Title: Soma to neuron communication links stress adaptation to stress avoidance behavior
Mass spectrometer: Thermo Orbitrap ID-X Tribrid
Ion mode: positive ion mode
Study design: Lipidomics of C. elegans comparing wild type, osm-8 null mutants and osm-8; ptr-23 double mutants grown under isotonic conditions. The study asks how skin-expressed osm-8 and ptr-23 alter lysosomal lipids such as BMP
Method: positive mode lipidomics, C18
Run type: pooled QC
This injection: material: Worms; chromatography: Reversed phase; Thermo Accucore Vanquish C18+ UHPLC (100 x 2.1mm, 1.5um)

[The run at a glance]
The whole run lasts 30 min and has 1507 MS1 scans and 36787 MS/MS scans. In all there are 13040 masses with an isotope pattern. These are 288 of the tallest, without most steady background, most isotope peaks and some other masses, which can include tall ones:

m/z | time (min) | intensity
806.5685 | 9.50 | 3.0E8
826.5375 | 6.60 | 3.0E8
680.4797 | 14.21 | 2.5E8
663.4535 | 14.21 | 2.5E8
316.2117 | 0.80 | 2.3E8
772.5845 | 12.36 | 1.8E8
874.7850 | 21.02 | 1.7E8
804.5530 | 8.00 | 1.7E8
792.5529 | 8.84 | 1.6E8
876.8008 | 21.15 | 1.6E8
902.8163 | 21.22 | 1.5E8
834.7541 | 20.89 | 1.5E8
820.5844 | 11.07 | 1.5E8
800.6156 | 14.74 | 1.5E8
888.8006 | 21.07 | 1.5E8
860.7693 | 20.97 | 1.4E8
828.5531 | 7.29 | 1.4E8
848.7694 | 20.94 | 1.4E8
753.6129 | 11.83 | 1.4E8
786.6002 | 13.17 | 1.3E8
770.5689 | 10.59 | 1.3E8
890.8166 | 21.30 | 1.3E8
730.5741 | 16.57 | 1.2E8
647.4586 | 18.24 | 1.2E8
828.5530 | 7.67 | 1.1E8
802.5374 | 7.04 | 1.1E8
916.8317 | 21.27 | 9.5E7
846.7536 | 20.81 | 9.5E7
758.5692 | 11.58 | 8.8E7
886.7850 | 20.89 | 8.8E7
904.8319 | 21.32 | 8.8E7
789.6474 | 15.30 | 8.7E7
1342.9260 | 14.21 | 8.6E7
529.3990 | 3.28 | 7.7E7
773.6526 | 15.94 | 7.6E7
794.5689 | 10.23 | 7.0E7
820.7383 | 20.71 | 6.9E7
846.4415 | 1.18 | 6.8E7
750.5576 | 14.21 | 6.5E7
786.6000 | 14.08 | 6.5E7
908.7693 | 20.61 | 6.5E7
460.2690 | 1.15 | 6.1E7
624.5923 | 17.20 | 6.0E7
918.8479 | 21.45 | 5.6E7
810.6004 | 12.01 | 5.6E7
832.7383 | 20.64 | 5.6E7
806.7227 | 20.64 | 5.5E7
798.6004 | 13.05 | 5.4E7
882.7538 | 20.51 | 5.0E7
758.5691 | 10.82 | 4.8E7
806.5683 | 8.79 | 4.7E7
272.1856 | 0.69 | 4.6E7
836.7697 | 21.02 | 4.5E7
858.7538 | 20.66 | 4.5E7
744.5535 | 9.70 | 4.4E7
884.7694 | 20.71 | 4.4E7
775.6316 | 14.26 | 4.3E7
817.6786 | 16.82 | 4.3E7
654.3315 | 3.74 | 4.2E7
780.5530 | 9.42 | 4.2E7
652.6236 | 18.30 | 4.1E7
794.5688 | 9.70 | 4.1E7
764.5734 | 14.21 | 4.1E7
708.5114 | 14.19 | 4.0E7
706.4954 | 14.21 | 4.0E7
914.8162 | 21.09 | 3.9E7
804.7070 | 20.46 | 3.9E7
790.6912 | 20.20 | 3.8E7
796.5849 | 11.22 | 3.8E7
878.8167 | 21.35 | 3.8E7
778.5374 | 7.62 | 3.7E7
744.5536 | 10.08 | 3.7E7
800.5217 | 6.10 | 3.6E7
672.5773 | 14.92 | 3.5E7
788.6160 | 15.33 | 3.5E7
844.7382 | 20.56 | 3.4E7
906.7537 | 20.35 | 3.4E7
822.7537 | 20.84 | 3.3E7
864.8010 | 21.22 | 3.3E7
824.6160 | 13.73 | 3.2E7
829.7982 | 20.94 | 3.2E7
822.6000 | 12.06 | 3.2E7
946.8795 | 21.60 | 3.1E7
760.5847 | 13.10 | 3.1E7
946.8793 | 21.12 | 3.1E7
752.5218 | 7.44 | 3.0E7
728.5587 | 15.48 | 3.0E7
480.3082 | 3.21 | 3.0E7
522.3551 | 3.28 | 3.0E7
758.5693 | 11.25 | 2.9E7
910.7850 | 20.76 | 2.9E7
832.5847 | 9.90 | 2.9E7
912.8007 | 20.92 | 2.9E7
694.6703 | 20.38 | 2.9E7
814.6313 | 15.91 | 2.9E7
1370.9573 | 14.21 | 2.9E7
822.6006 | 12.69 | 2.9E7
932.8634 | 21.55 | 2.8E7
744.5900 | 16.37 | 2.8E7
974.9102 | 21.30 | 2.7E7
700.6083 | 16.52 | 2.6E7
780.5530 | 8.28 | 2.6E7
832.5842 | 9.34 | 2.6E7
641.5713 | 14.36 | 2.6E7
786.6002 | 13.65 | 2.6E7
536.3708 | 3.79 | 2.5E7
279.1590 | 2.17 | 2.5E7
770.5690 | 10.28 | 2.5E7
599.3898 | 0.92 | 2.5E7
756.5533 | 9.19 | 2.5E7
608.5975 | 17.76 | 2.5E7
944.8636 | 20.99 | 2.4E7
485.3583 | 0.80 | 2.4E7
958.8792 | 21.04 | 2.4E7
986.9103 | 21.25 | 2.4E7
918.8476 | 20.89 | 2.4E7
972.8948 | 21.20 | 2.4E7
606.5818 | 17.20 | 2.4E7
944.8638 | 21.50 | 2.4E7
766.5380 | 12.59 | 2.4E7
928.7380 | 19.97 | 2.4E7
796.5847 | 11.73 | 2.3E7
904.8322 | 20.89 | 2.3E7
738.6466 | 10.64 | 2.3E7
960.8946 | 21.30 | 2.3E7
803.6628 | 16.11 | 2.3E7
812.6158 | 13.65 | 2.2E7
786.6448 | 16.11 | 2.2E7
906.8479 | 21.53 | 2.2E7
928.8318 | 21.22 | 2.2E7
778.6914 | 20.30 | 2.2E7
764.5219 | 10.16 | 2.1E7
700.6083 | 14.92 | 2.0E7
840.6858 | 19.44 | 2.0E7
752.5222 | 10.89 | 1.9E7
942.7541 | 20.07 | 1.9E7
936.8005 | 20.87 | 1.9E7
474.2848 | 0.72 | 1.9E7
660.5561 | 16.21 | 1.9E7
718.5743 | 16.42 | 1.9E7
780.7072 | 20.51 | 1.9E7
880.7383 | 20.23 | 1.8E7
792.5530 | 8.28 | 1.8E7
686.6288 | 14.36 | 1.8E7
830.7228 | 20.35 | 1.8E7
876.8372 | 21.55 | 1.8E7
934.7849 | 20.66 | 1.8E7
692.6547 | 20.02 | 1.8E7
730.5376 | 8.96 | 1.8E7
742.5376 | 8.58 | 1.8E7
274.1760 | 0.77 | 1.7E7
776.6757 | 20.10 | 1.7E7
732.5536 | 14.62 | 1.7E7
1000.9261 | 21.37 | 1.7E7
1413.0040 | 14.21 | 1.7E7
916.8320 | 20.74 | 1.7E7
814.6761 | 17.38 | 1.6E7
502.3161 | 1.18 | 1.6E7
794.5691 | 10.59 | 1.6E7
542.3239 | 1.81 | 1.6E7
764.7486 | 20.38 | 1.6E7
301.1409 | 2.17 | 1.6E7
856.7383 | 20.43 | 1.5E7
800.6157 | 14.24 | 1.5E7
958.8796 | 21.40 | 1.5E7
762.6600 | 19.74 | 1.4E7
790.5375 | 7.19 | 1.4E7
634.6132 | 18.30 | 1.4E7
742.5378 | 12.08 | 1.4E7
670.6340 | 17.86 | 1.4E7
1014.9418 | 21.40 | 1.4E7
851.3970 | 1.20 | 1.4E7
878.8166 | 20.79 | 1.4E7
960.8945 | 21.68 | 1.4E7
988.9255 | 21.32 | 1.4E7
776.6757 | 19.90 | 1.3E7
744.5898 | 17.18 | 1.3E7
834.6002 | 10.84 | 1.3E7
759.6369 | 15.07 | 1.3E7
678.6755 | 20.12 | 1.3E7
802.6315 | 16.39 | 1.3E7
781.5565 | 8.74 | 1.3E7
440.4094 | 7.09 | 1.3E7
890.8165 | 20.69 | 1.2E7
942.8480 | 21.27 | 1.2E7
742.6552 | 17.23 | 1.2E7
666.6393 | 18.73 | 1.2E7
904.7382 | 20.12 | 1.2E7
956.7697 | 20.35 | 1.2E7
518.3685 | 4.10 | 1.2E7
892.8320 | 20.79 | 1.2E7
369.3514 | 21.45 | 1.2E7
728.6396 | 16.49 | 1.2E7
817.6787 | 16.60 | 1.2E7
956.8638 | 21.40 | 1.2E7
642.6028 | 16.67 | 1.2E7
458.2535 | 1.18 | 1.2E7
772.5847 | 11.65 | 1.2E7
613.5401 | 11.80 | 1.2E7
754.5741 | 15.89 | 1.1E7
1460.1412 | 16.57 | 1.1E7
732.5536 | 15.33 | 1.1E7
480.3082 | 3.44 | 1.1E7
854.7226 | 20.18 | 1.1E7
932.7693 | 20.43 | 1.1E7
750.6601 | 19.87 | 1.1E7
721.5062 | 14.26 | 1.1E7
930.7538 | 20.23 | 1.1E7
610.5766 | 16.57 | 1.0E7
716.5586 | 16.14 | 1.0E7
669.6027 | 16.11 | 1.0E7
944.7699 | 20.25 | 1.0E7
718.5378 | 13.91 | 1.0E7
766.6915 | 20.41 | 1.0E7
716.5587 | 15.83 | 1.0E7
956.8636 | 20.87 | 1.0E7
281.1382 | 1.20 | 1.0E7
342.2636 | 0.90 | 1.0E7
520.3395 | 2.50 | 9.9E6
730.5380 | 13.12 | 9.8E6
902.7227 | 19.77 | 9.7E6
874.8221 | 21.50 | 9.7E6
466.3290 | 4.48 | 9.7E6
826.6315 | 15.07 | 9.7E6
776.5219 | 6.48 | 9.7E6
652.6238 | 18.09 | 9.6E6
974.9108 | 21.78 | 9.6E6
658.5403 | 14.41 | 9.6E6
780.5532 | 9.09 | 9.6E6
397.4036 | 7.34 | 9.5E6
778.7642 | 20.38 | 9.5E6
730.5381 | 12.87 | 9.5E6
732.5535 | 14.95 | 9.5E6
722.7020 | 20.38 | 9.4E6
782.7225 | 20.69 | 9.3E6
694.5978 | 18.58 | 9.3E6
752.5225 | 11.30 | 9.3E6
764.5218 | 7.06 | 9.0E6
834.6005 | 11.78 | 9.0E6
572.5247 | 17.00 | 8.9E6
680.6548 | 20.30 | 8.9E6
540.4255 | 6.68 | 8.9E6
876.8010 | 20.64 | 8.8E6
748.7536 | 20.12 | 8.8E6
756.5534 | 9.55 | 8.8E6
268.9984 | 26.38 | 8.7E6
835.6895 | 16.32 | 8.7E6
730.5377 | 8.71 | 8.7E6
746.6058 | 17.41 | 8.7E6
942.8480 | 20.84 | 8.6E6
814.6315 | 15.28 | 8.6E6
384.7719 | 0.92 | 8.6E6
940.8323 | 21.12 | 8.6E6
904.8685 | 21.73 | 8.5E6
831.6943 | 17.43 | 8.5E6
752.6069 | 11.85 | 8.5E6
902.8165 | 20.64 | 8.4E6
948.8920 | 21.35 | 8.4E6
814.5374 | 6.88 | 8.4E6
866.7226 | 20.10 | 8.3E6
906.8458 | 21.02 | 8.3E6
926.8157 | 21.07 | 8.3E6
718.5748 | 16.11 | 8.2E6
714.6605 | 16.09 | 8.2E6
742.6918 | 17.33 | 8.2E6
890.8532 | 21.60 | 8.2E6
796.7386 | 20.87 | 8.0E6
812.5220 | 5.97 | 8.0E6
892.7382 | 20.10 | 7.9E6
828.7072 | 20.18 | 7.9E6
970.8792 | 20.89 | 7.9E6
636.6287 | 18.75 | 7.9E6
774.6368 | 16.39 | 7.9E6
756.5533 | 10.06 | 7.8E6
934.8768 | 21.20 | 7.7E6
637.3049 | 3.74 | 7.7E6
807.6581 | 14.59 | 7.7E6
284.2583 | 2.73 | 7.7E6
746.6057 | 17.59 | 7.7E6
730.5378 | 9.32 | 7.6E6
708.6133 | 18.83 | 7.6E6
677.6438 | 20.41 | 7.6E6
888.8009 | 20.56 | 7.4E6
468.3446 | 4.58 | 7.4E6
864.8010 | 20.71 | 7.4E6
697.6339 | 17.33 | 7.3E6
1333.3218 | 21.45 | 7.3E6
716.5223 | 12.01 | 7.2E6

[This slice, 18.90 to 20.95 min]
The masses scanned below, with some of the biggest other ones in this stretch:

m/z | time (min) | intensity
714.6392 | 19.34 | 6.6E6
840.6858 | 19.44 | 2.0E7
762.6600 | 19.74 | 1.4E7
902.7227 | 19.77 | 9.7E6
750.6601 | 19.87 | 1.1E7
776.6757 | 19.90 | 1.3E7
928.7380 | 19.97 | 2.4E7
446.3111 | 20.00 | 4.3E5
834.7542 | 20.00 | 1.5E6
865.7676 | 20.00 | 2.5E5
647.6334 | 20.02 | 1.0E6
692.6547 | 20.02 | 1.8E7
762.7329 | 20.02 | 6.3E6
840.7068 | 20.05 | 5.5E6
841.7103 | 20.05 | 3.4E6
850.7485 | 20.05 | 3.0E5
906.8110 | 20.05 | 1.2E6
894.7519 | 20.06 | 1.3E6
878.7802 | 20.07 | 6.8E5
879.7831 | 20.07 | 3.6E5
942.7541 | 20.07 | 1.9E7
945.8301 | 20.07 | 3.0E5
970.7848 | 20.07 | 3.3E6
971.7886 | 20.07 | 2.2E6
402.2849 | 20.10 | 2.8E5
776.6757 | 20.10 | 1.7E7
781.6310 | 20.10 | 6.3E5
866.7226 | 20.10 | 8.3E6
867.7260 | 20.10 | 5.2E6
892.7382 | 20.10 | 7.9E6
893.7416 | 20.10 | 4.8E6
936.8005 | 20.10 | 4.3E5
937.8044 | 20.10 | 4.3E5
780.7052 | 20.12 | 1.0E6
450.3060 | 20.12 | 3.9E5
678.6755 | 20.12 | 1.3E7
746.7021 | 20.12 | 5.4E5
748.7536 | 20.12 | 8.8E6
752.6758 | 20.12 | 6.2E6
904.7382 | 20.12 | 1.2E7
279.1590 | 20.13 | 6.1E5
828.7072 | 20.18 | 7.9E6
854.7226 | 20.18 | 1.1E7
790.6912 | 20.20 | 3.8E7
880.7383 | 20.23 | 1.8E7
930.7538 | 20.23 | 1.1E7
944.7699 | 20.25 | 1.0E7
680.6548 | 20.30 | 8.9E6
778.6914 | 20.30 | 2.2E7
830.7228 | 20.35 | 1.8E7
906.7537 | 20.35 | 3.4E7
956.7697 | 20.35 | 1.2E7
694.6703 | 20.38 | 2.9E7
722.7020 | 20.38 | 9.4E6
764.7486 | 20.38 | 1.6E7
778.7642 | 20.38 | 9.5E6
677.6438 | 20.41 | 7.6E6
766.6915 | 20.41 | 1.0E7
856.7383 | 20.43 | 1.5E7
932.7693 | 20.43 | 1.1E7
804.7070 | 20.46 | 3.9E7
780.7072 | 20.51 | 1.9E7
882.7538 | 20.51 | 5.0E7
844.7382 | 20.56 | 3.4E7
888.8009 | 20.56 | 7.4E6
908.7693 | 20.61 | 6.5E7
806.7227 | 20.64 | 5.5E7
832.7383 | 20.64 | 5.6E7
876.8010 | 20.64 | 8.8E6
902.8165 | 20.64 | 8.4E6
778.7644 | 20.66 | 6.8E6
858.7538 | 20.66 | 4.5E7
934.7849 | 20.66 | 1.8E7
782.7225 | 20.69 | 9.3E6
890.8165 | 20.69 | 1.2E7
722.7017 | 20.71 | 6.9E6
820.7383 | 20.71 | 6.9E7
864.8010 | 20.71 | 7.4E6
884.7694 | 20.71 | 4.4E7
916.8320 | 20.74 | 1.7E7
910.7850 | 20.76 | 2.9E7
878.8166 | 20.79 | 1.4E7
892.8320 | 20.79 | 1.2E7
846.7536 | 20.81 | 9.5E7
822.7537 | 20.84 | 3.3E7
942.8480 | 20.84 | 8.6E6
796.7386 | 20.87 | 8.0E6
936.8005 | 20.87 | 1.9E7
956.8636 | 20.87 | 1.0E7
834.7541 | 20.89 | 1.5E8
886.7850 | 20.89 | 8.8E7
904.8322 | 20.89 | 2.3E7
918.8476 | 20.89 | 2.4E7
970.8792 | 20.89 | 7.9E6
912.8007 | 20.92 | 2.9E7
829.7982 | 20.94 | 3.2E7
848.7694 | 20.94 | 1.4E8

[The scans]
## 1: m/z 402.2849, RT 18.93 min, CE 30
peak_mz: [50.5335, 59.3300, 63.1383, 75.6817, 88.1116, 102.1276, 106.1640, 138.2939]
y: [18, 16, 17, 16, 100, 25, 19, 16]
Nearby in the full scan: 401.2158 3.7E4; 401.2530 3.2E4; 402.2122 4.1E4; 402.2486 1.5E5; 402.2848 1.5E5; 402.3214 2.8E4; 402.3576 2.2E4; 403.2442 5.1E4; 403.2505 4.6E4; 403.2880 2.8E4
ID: Ion formula probably C21H40NO6+. Confidence 0.63. The spectrum may be mixed.
Assigned peaks:
  88.1116 C5H14N+
  102.1276 C6H16N+

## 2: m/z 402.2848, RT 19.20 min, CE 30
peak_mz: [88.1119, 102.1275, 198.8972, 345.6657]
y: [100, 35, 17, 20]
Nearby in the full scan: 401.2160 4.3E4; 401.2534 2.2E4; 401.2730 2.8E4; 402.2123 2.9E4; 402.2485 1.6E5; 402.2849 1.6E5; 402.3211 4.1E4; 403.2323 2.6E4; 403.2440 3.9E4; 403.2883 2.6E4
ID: Ion formula probably C21H40NO6+. This scan alone may not settle the call. Confidence 0.88. The spectrum may be mixed.
Assigned peaks:
  88.1119 C5H14N+
  102.1275 C6H16N+

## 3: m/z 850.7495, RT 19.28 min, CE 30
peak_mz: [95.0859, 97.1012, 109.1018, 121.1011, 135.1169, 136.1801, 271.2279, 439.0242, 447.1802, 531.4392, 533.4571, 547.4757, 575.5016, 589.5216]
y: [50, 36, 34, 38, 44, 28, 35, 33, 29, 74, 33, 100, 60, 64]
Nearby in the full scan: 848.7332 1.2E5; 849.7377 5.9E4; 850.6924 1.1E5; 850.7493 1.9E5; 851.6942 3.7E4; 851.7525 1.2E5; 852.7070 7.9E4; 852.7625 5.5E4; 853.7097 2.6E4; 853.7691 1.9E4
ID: Ion formula probably C52H100NO7+. This scan alone may not settle the call.

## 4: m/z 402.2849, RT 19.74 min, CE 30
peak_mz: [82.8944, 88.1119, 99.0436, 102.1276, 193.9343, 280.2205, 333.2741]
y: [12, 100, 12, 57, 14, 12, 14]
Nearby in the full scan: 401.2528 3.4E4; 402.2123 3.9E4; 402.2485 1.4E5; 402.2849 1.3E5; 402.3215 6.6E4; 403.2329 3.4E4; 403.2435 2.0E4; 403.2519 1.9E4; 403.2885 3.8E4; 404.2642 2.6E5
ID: Ion formula probably C21H40NO6+. Confidence 0.66. The spectrum may be mixed.
Assigned peaks:
  88.1119 C5H14N+
  99.0436 C5H7O2+
  102.1276 C6H16N+

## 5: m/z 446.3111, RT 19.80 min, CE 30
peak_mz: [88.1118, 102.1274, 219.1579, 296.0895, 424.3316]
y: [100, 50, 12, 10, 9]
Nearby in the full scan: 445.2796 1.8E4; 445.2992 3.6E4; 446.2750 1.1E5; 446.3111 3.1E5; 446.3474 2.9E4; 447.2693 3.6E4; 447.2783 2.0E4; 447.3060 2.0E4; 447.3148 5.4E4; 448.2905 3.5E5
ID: Fragments with one fitting formula: 102.1274 C6H16N+, 88.1118 C5H14N+. Candidate ion formulas, none certain: C23H44NO7+, score 0.47. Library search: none.

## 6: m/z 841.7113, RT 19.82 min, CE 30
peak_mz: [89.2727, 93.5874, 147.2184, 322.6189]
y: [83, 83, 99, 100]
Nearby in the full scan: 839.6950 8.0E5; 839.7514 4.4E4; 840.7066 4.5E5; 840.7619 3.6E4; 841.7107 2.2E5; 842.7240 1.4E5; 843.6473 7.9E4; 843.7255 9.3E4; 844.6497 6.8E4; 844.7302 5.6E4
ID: Ion formula C53H94NO6+; adduct and structure open. The selected precursor is its M+1 isotope peak.

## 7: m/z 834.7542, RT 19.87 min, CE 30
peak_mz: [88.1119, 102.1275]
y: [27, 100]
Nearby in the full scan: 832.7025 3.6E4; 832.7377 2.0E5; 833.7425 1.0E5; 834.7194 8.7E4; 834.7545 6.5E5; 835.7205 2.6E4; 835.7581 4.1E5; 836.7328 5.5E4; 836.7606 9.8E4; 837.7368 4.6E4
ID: Ion formula C52H100NO6+; adduct and structure open. Confidence 0.98.

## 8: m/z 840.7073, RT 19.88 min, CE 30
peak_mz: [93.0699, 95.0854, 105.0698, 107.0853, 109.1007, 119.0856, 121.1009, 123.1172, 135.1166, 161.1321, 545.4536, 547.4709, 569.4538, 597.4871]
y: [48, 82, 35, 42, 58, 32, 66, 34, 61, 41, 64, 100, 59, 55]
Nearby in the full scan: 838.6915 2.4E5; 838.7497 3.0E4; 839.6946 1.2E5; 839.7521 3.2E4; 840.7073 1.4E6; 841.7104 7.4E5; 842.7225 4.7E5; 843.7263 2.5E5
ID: Ion formula C53H94NO6+; adduct and structure open. Confidence 1.00. Class: Glycerolipids.
Assigned peaks:
  93.0699 C7H9+
  95.0854 C7H11+
  105.0698 C8H9+
  107.0853 C8H11+
  109.1007 C8H13+
  119.0856 C9H11+
  121.1009 C9H13+
  123.1172 C9H15+
  135.1166 C10H15+
  161.1321 C12H17+
  547.4709 C35H63O4+
  569.4538 C37H61O4+
  597.4871 C39H65O4+

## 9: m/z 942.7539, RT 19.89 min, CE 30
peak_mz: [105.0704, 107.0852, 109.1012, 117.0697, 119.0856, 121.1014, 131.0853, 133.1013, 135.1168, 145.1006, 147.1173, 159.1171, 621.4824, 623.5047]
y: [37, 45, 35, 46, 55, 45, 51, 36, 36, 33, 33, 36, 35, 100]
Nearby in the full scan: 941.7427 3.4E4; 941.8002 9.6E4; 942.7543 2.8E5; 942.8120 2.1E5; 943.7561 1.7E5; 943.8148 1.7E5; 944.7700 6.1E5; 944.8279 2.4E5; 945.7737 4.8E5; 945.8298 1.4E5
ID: Ion formula C61H100NO6+; adduct and structure open. Confidence 1.00. Class: Glycerolipids.
Assigned peaks:
  105.0704 C8H9+
  107.0852 C8H11+
  109.1012 C8H13+
  117.0697 C9H9+
  119.0856 C9H11+
  121.1014 C9H13+
  131.0853 C10H11+
  133.1013 C10H13+
  135.1168 C10H15+
  145.1006 C11H13+
  147.1173 C11H15+
  159.1171 C12H15+
  623.5047 C44H65NO+•

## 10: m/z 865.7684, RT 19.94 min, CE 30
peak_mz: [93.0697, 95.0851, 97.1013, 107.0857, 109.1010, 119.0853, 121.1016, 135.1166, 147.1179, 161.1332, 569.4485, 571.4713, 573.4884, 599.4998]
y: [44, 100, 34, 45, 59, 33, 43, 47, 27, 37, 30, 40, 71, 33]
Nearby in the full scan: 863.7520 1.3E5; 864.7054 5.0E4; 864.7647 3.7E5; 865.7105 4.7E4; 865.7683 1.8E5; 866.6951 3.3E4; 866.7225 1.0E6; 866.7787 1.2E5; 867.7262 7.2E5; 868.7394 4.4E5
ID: Ion formula probably C53H102NO7+.

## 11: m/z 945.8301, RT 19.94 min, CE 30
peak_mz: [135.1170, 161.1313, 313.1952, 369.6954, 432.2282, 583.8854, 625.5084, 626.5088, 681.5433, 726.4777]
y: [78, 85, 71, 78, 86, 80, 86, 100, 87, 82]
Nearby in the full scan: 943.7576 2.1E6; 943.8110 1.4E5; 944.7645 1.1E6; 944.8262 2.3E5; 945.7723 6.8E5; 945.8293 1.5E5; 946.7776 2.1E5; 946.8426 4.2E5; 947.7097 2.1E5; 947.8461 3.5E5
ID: Ion formula probably C59H110NO7+. The selected precursor is its M+1 isotope peak. The spectrum may be mixed.

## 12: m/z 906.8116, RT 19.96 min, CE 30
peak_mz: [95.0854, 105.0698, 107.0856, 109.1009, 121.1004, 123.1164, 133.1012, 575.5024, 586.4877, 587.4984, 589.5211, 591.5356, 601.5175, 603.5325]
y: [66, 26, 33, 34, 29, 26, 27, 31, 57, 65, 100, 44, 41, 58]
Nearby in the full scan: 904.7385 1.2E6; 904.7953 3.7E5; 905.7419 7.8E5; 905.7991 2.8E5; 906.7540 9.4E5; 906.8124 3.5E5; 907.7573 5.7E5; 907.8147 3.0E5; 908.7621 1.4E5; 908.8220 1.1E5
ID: Ion formula C56H108NO7+; adduct and structure open. This scan alone may not settle the call. Confidence 0.95. The spectrum may be mixed.
Assigned peaks:
  95.0854 C7H11+
  105.0698 C8H9+
  107.0856 C8H11+
  109.1009 C8H13+
  121.1004 C9H13+
  123.1164 C9H15+
  133.1012 C10H13+
  575.5024 C37H67O4+
  603.5325 C39H71O4+

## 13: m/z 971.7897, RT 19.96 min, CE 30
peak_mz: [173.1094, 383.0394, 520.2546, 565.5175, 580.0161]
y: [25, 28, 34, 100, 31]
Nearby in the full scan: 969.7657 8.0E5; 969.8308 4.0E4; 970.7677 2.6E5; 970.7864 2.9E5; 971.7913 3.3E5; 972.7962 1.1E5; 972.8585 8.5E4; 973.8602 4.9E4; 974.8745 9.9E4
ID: Ion formula C63H104NO6+; adduct and structure open. The selected precursor is its M+1 isotope peak.

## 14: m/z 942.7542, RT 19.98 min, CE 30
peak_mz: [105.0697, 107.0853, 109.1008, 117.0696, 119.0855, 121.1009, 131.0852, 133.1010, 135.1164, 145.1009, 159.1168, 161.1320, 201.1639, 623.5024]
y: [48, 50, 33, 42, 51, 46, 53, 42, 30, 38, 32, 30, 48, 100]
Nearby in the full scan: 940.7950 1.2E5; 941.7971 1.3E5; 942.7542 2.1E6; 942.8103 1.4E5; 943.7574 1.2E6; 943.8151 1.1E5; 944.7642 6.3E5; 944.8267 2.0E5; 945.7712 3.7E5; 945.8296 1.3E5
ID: Ion formula C61H100NO6+; adduct and structure open. Confidence 1.00. Class: Glycerolipids.
Assigned peaks:
  105.0697 C8H9+
  107.0853 C8H11+
  109.1008 C8H13+
  117.0696 C9H9+
  119.0855 C9H11+
  121.1009 C9H13+
  131.0852 C10H11+
  133.1010 C10H13+
  135.1164 C10H15+
  145.1009 C11H13+
  159.1168 C12H15+
  161.1320 C12H17+
  201.1639 C15H21+
  623.5024 C41H67O4+

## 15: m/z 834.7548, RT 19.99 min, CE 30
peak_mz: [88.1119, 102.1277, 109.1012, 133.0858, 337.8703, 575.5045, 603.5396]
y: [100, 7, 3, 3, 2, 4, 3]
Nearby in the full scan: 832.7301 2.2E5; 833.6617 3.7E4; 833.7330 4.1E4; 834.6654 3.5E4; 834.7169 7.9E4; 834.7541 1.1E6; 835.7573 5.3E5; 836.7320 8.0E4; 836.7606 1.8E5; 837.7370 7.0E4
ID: Ion formula C52H100NO6+; adduct and structure open. Confidence 0.99. Class: Glycerolipids.

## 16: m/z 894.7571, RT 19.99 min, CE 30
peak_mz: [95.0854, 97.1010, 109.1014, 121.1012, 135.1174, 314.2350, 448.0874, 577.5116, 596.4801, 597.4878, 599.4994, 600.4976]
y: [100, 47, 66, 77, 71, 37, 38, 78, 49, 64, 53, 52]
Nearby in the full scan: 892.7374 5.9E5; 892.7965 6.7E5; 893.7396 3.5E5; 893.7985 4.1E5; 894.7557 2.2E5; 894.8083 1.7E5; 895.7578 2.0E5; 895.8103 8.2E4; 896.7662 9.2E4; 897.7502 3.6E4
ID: Precursor ion composition C57H100NO6+; no structure assigned.
Assigned peaks:
  95.0854 C7H11+
  97.1010 C7H13+
  109.1014 C8H13+
  121.1012 C9H13+
  135.1174 C10H15+
  596.4801 C39H64O4+•
  597.4878 C39H65O4+
  600.4976 C38H66NO4+

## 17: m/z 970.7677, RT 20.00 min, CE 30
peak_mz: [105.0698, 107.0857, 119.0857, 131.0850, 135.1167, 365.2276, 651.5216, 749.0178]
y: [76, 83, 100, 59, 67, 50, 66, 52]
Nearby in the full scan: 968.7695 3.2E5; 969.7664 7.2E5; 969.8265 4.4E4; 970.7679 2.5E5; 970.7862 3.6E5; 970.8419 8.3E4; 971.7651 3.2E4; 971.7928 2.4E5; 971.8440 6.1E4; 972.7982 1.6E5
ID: Ion formula probably C57H105NNaO9+. This ion alone may not settle the call. Confidence 0.79. The spectrum may be mixed.
Assigned peaks:
  105.0698 C8H9+
  107.0857 C8H11+
  119.0857 C9H11+
  131.0850 C10H11+
  135.1167 C10H15+

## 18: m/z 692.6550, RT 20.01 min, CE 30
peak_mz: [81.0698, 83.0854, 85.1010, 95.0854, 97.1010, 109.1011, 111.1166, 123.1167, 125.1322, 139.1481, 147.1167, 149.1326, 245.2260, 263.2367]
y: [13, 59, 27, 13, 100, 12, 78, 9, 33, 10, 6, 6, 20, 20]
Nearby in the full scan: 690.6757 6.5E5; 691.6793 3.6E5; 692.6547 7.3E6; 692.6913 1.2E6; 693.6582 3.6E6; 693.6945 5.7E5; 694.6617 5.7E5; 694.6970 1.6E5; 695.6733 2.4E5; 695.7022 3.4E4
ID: Ion formula probably C44H86NO4+. Confidence 0.89.
Assigned peaks:
  81.0698 C6H9+
  83.0854 C6H11+
  85.1010 C6H13+
  95.0854 C7H11+
  97.1010 C7H13+
  109.1011 C8H13+
  111.1166 C8H15+
  123.1167 C9H15+
  125.1322 C9H17+
  139.1481 C10H19+
  147.1167 C11H15+
  149.1326 C11H17+
  245.2260 C18H29+
  263.2367 C18H31O+

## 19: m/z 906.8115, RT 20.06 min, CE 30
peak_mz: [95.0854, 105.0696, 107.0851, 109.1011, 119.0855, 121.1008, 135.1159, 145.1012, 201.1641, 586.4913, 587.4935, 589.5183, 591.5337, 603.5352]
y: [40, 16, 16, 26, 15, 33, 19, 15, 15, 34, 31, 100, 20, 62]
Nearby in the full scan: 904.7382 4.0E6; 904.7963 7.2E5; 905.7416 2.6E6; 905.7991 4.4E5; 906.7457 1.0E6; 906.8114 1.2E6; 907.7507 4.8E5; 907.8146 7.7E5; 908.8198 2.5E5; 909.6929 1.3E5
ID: Ion formula probably C56H108NO7+.
Assigned peaks:
  95.0854 C7H11+
  105.0696 C8H9+
  107.0851 C8H11+
  109.1011 C8H13+
  119.0855 C9H11+
  121.1008 C9H13+
  135.1159 C10H15+
  145.1012 C11H13+
  201.1641 C15H21+
  589.5183 C38H69O4+
  591.5337 C38H71O4+
  603.5352 C39H71O4+

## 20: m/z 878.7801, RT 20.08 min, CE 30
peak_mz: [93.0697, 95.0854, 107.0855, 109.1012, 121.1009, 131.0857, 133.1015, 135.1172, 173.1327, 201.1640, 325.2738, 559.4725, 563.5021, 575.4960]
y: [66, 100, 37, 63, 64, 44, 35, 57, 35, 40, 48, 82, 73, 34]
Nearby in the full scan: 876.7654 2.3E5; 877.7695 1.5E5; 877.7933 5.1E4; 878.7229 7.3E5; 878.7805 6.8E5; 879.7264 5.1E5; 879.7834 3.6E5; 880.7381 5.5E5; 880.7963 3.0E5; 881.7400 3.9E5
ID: Ion formula probably C54H104NO7+. This scan alone may not settle the call. Confidence 0.79. The spectrum may be mixed.
Assigned peaks:
  93.0697 C7H9+
  95.0854 C7H11+
  107.0855 C8H11+
  109.1012 C8H13+
  121.1009 C9H13+
  131.0857 C10H11+
  133.1015 C10H13+
  135.1172 C10H15+
  173.1327 C13H17+
  201.1640 C15H21+
  325.2738 C20H37O3+
  563.5021 C36H67O4+

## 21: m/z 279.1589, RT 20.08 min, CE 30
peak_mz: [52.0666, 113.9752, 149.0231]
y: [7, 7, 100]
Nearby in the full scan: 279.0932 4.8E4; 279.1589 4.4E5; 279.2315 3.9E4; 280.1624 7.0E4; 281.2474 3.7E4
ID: Ion formula probably C16H23O4+. Confidence 0.89. Class: Benzene and substituted derivatives.
Possible structures for C16H22O4 [M+H]+ (probability):
  26% Dibutyl phthalate, CCCCOC(=O)c1ccccc1C(=O)OCCCC
  4% Octyl hydrogen phthalate, CCCCCCCCOC(=O)c1ccccc1C(=O)O
  4% Diisobutyl phthalate, CC(C)COC(=O)c1ccccc1C(=O)OCC(C)C
  66% not listed
Assigned peaks:
  149.0231 C8H5O3+

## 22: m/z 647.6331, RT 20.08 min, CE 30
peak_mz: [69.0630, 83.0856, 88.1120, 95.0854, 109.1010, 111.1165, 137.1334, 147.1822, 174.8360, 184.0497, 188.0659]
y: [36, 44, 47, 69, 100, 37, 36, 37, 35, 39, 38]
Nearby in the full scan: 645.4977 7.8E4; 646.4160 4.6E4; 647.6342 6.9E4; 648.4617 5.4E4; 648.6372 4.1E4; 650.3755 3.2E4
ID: Ion formula probably C43H83O3+. This ion alone may not settle the call.

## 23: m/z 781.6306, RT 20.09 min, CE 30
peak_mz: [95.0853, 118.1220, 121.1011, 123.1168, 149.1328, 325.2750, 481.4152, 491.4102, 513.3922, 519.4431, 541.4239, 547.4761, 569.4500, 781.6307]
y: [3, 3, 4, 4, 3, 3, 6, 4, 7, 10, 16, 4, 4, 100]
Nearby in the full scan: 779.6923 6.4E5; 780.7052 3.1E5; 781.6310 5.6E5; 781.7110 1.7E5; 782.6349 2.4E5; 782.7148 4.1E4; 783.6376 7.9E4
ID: Ion formula probably C48H86NaO6+.

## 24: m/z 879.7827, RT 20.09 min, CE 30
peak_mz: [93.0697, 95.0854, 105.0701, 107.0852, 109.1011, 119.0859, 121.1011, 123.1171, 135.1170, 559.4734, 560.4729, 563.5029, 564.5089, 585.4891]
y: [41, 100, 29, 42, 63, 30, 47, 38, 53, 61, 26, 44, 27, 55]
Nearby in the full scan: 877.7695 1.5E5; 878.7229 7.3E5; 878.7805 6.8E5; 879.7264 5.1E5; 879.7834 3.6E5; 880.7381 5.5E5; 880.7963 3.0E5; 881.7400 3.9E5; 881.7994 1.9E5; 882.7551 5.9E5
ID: Ion formula C54H104NO7+; adduct and structure open. Confidence 0.92. Class: Glycerolipids. The selected precursor is its M+1 isotope peak. The spectrum may be mixed.

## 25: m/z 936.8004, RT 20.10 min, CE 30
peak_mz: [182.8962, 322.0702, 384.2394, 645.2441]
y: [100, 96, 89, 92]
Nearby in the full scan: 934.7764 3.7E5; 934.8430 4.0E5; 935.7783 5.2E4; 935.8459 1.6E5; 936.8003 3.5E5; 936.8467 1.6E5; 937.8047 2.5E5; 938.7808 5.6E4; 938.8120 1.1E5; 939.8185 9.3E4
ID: Ion formula probably C60H106NO6+.

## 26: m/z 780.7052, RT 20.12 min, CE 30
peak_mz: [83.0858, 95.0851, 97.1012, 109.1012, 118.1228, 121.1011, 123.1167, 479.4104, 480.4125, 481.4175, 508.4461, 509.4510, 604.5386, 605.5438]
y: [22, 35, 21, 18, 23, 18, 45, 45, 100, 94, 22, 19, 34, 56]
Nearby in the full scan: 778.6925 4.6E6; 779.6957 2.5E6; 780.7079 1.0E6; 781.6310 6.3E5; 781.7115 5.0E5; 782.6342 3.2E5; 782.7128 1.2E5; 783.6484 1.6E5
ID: Ion formula probably C48H94NO6+. This scan alone may not settle the call.

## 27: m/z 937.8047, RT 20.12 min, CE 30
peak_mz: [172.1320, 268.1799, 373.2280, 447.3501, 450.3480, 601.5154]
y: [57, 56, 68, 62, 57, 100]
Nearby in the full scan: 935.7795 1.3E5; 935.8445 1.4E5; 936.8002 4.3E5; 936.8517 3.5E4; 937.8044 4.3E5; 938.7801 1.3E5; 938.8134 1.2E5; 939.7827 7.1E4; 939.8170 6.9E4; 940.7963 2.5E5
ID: Ion formula probably C60H106NO6+. The selected precursor is its M+1 isotope peak.

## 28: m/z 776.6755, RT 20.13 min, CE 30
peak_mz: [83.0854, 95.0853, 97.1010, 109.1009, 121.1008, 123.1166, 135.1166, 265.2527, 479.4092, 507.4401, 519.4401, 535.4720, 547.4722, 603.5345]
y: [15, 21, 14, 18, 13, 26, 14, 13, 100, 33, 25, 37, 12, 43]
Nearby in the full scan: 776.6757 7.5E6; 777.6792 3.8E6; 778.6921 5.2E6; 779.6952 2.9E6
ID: Lipid: TG 45:3 (C48H86O6, [M+NH4]+). Only the total of carbons and double bonds is known.
Assigned peaks:
  83.0854 C6H11+
  95.0853 C7H11+
  97.1010 C7H13+
  109.1009 C8H13+
  121.1008 C9H13+
  123.1166 C9H15+
  135.1166 C10H15+
  265.2527 C18H33O+
  479.4092 C30H55O4+
  507.4401 C32H59O4+
  519.4401 C33H59O4+
  535.4720 C34H63O4+
  547.4722 C35H63O4+
  603.5345 C39H71O4+

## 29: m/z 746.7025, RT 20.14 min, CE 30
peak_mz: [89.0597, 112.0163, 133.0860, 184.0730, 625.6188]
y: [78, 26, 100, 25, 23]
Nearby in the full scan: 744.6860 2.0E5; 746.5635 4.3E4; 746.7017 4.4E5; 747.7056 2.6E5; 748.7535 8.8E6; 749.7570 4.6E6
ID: Fragments with one fitting formula: 133.0860 C6H13O3+, 89.0597 C4H9O2+. Commonly read as 133.0860 (polyethylene glycol unit), 89.0597 (polyethylene glycol unit), though other structures fit. Formula: undetermined. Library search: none.

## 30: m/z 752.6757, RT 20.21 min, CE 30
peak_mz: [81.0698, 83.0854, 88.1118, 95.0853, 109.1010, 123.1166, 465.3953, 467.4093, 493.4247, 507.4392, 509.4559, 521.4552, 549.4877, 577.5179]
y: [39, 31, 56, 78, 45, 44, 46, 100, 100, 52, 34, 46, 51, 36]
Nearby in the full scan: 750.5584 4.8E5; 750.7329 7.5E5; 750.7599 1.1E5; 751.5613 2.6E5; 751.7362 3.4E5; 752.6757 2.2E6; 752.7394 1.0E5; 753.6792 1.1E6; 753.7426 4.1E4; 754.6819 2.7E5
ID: Ion formula C46H90NO6+; adduct and structure open. Confidence 1.00.
Assigned peaks:
  81.0698 C6H9+
  83.0854 C6H11+
  95.0853 C7H11+
  109.1010 C8H13+
  123.1166 C9H15+
  467.4093 C29H55O4+
  493.4247 C31H57O4+
  507.4392 C32H59O4+
  509.4559 C32H61O4+
  521.4552 C33H61O4+
  549.4877 C35H65O4+
  577.5179 C37H69O4+

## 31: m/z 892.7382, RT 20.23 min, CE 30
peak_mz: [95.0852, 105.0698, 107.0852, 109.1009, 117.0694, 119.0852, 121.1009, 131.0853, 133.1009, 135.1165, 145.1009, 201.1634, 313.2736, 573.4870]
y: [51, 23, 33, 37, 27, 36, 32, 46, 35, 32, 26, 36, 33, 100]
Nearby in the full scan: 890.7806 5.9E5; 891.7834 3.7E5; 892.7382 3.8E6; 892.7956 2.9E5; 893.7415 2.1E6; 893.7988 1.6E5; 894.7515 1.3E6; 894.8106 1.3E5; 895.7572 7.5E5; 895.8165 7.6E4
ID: Level 3: TG 54:8 | C57H94O6 | [M+NH4]+.
Assigned peaks:
  95.0852 C7H11+
  105.0698 C8H9+
  107.0852 C8H11+
  109.1009 C8H13+
  117.0694 C9H9+
  119.0852 C9H11+
  121.1009 C9H13+
  131.0853 C10H11+
  133.1009 C10H13+
  135.1165 C10H15+
  145.1009 C11H13+
  201.1634 C15H21+
  313.2736 C19H37O3+
  573.4870 C37H65O4+

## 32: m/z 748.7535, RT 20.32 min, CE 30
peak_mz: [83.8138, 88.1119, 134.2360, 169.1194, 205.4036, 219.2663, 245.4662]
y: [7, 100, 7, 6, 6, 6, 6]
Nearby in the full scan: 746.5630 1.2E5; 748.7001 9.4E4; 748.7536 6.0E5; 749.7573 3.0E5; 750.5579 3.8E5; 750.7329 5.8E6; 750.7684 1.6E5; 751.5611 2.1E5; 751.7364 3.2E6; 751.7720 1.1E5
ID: Ion formula probably C49H98NO3+. This scan alone may not settle the call. Confidence 0.81.
Assigned peaks:
  88.1119 C5H14N+

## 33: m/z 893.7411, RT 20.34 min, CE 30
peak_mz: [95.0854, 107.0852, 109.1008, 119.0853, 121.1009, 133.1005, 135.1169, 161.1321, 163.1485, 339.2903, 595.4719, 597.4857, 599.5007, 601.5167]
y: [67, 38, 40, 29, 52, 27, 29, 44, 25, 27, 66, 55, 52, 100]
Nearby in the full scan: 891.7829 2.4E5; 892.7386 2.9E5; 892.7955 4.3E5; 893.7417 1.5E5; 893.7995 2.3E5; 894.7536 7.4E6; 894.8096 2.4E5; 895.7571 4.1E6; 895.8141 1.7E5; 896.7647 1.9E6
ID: Ion formula probably C57H98NO6+. The spectrum may be mixed.

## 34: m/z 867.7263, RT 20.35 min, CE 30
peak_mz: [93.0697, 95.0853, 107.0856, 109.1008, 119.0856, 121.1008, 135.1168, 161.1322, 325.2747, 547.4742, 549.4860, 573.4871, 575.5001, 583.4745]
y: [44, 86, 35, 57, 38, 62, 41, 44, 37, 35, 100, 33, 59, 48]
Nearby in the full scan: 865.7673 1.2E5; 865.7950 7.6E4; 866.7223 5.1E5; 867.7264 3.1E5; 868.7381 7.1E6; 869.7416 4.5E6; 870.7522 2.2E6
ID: Ion formula C55H96NO6+; adduct and structure open. Confidence 0.92. Class: Glycerolipids. The selected precursor is its M+1 isotope peak.

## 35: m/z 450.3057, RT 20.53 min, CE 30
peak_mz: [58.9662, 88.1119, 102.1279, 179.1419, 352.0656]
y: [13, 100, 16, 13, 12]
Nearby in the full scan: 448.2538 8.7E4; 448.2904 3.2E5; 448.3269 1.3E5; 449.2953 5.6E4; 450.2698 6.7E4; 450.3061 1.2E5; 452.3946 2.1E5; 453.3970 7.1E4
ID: Ion formula probably C22H44NO8+. This ion alone may not settle the call. Confidence 0.63.
Assigned peaks:
  88.1119 C5H14N+
  102.1279 C6H16N+
  179.1419 C12H19O+

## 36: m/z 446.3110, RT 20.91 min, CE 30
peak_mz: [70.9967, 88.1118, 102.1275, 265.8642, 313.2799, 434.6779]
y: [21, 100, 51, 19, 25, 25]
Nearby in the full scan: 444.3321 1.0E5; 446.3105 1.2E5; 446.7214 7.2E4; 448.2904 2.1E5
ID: Fragments with one fitting formula: 102.1275 C6H16N+, 88.1118 C5H14N+. Candidate ion formulas, none certain: C23H44NO7+, score 0.14. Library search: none.

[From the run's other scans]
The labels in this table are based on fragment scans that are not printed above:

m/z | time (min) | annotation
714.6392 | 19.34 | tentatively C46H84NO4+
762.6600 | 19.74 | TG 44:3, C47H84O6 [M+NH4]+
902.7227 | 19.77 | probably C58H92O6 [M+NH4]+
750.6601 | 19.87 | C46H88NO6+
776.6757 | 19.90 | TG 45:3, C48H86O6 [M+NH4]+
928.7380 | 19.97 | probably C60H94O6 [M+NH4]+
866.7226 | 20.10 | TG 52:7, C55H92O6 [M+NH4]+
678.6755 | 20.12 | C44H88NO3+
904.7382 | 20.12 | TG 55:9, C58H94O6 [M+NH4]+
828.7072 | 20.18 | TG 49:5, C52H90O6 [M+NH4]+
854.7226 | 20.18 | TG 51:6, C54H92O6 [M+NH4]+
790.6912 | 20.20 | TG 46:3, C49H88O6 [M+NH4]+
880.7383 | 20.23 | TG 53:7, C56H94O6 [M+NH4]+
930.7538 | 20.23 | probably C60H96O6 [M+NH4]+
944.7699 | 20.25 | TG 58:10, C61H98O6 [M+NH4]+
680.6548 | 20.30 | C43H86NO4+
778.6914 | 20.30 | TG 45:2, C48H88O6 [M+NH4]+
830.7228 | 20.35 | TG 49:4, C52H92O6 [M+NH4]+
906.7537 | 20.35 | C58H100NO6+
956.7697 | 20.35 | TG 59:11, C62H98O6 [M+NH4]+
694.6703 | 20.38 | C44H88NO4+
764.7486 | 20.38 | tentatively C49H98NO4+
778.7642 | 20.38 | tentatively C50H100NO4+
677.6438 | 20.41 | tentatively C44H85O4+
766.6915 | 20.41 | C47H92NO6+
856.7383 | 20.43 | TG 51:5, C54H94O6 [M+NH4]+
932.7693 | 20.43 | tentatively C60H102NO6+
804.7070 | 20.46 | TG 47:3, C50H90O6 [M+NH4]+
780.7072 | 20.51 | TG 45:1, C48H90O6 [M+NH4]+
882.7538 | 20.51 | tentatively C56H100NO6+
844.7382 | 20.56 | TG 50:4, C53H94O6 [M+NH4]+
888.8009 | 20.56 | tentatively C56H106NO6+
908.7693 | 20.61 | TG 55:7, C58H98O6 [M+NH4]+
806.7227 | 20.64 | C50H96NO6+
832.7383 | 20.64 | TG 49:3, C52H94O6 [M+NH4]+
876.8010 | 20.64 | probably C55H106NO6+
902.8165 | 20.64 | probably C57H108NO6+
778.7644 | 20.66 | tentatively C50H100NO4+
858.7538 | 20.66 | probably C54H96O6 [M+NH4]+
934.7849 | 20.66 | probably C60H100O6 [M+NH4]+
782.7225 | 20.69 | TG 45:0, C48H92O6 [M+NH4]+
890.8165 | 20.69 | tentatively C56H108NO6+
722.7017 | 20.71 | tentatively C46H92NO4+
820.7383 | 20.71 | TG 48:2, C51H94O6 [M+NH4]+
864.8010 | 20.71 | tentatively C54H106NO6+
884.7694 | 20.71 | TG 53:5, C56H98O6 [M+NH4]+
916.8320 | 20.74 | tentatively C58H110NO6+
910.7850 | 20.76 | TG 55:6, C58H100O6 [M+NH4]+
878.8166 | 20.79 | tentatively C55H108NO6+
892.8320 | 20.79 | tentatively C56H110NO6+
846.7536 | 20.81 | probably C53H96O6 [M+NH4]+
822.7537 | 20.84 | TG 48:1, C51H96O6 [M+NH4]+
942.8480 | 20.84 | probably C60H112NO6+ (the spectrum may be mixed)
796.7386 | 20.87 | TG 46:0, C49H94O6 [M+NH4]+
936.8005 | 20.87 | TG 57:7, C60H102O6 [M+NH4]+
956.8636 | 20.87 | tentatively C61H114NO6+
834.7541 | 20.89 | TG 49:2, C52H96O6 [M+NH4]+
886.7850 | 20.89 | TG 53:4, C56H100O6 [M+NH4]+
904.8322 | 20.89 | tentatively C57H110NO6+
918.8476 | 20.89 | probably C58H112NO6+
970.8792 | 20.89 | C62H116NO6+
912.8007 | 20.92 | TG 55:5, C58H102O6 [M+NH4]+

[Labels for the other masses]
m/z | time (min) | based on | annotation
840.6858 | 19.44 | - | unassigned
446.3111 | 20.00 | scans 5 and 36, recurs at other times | unassigned (perhaps background, or a peak's tail)
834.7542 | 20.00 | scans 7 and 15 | C52H100NO6+
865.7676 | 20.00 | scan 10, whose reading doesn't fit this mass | unassigned
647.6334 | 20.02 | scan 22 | tentatively C43H83O3+
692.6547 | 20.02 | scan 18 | tentatively C44H86NO4+
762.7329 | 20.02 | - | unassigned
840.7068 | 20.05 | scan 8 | C53H94NO6+
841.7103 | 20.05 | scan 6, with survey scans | probably an isotope peak of 840.7068
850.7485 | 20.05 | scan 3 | tentatively C52H100NO7+
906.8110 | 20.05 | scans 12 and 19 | probably C56H108NO7+ (the spectrum may be mixed)
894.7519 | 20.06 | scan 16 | C57H100NO6+
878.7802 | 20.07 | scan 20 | tentatively C54H104NO7+ (the spectrum may be mixed)
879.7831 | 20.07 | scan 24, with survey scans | probably an isotope peak of 878.7802
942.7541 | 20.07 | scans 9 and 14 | C61H100NO6+
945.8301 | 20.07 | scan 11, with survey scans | probably an isotope peak of 944.8267
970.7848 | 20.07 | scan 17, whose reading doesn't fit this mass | unassigned
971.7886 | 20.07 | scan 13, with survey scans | probably an isotope peak of 970.7848
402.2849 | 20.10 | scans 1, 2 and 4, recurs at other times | tentatively C21H40NO6+ (the spectrum may be mixed) (perhaps background, or a peak's tail)
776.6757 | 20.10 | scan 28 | TG 45:3, C48H86O6 [M+NH4]+
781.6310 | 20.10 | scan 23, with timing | probably [M+Na]+ of the molecule that gives 776.6757 (TG 45:3)
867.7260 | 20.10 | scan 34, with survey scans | probably an isotope peak of 866.7226
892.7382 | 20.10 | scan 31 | TG 54:8, C57H94O6 [M+NH4]+
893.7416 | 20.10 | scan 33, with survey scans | probably an isotope peak of 892.7382
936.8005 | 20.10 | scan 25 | tentatively C60H106NO6+
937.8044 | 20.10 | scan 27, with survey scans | probably an isotope peak of 936.8005
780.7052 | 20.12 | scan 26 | tentatively C48H94NO6+
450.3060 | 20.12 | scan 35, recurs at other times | tentatively C22H44NO8+ (perhaps background, or a peak's tail)
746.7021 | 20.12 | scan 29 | unassigned
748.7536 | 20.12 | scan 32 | tentatively C49H98NO3+
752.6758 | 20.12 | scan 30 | C46H90NO6+
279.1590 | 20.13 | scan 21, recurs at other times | tentatively C16H23O4+ (perhaps background, or a peak's tail)
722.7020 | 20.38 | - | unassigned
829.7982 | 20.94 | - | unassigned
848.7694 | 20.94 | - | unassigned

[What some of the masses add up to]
- At 20.10 min, 2 masses probably come from one molecule, TG 45:3 (C48H86O6): 776.6757 [M+NH4]+ and 781.6310 [M+Na]+.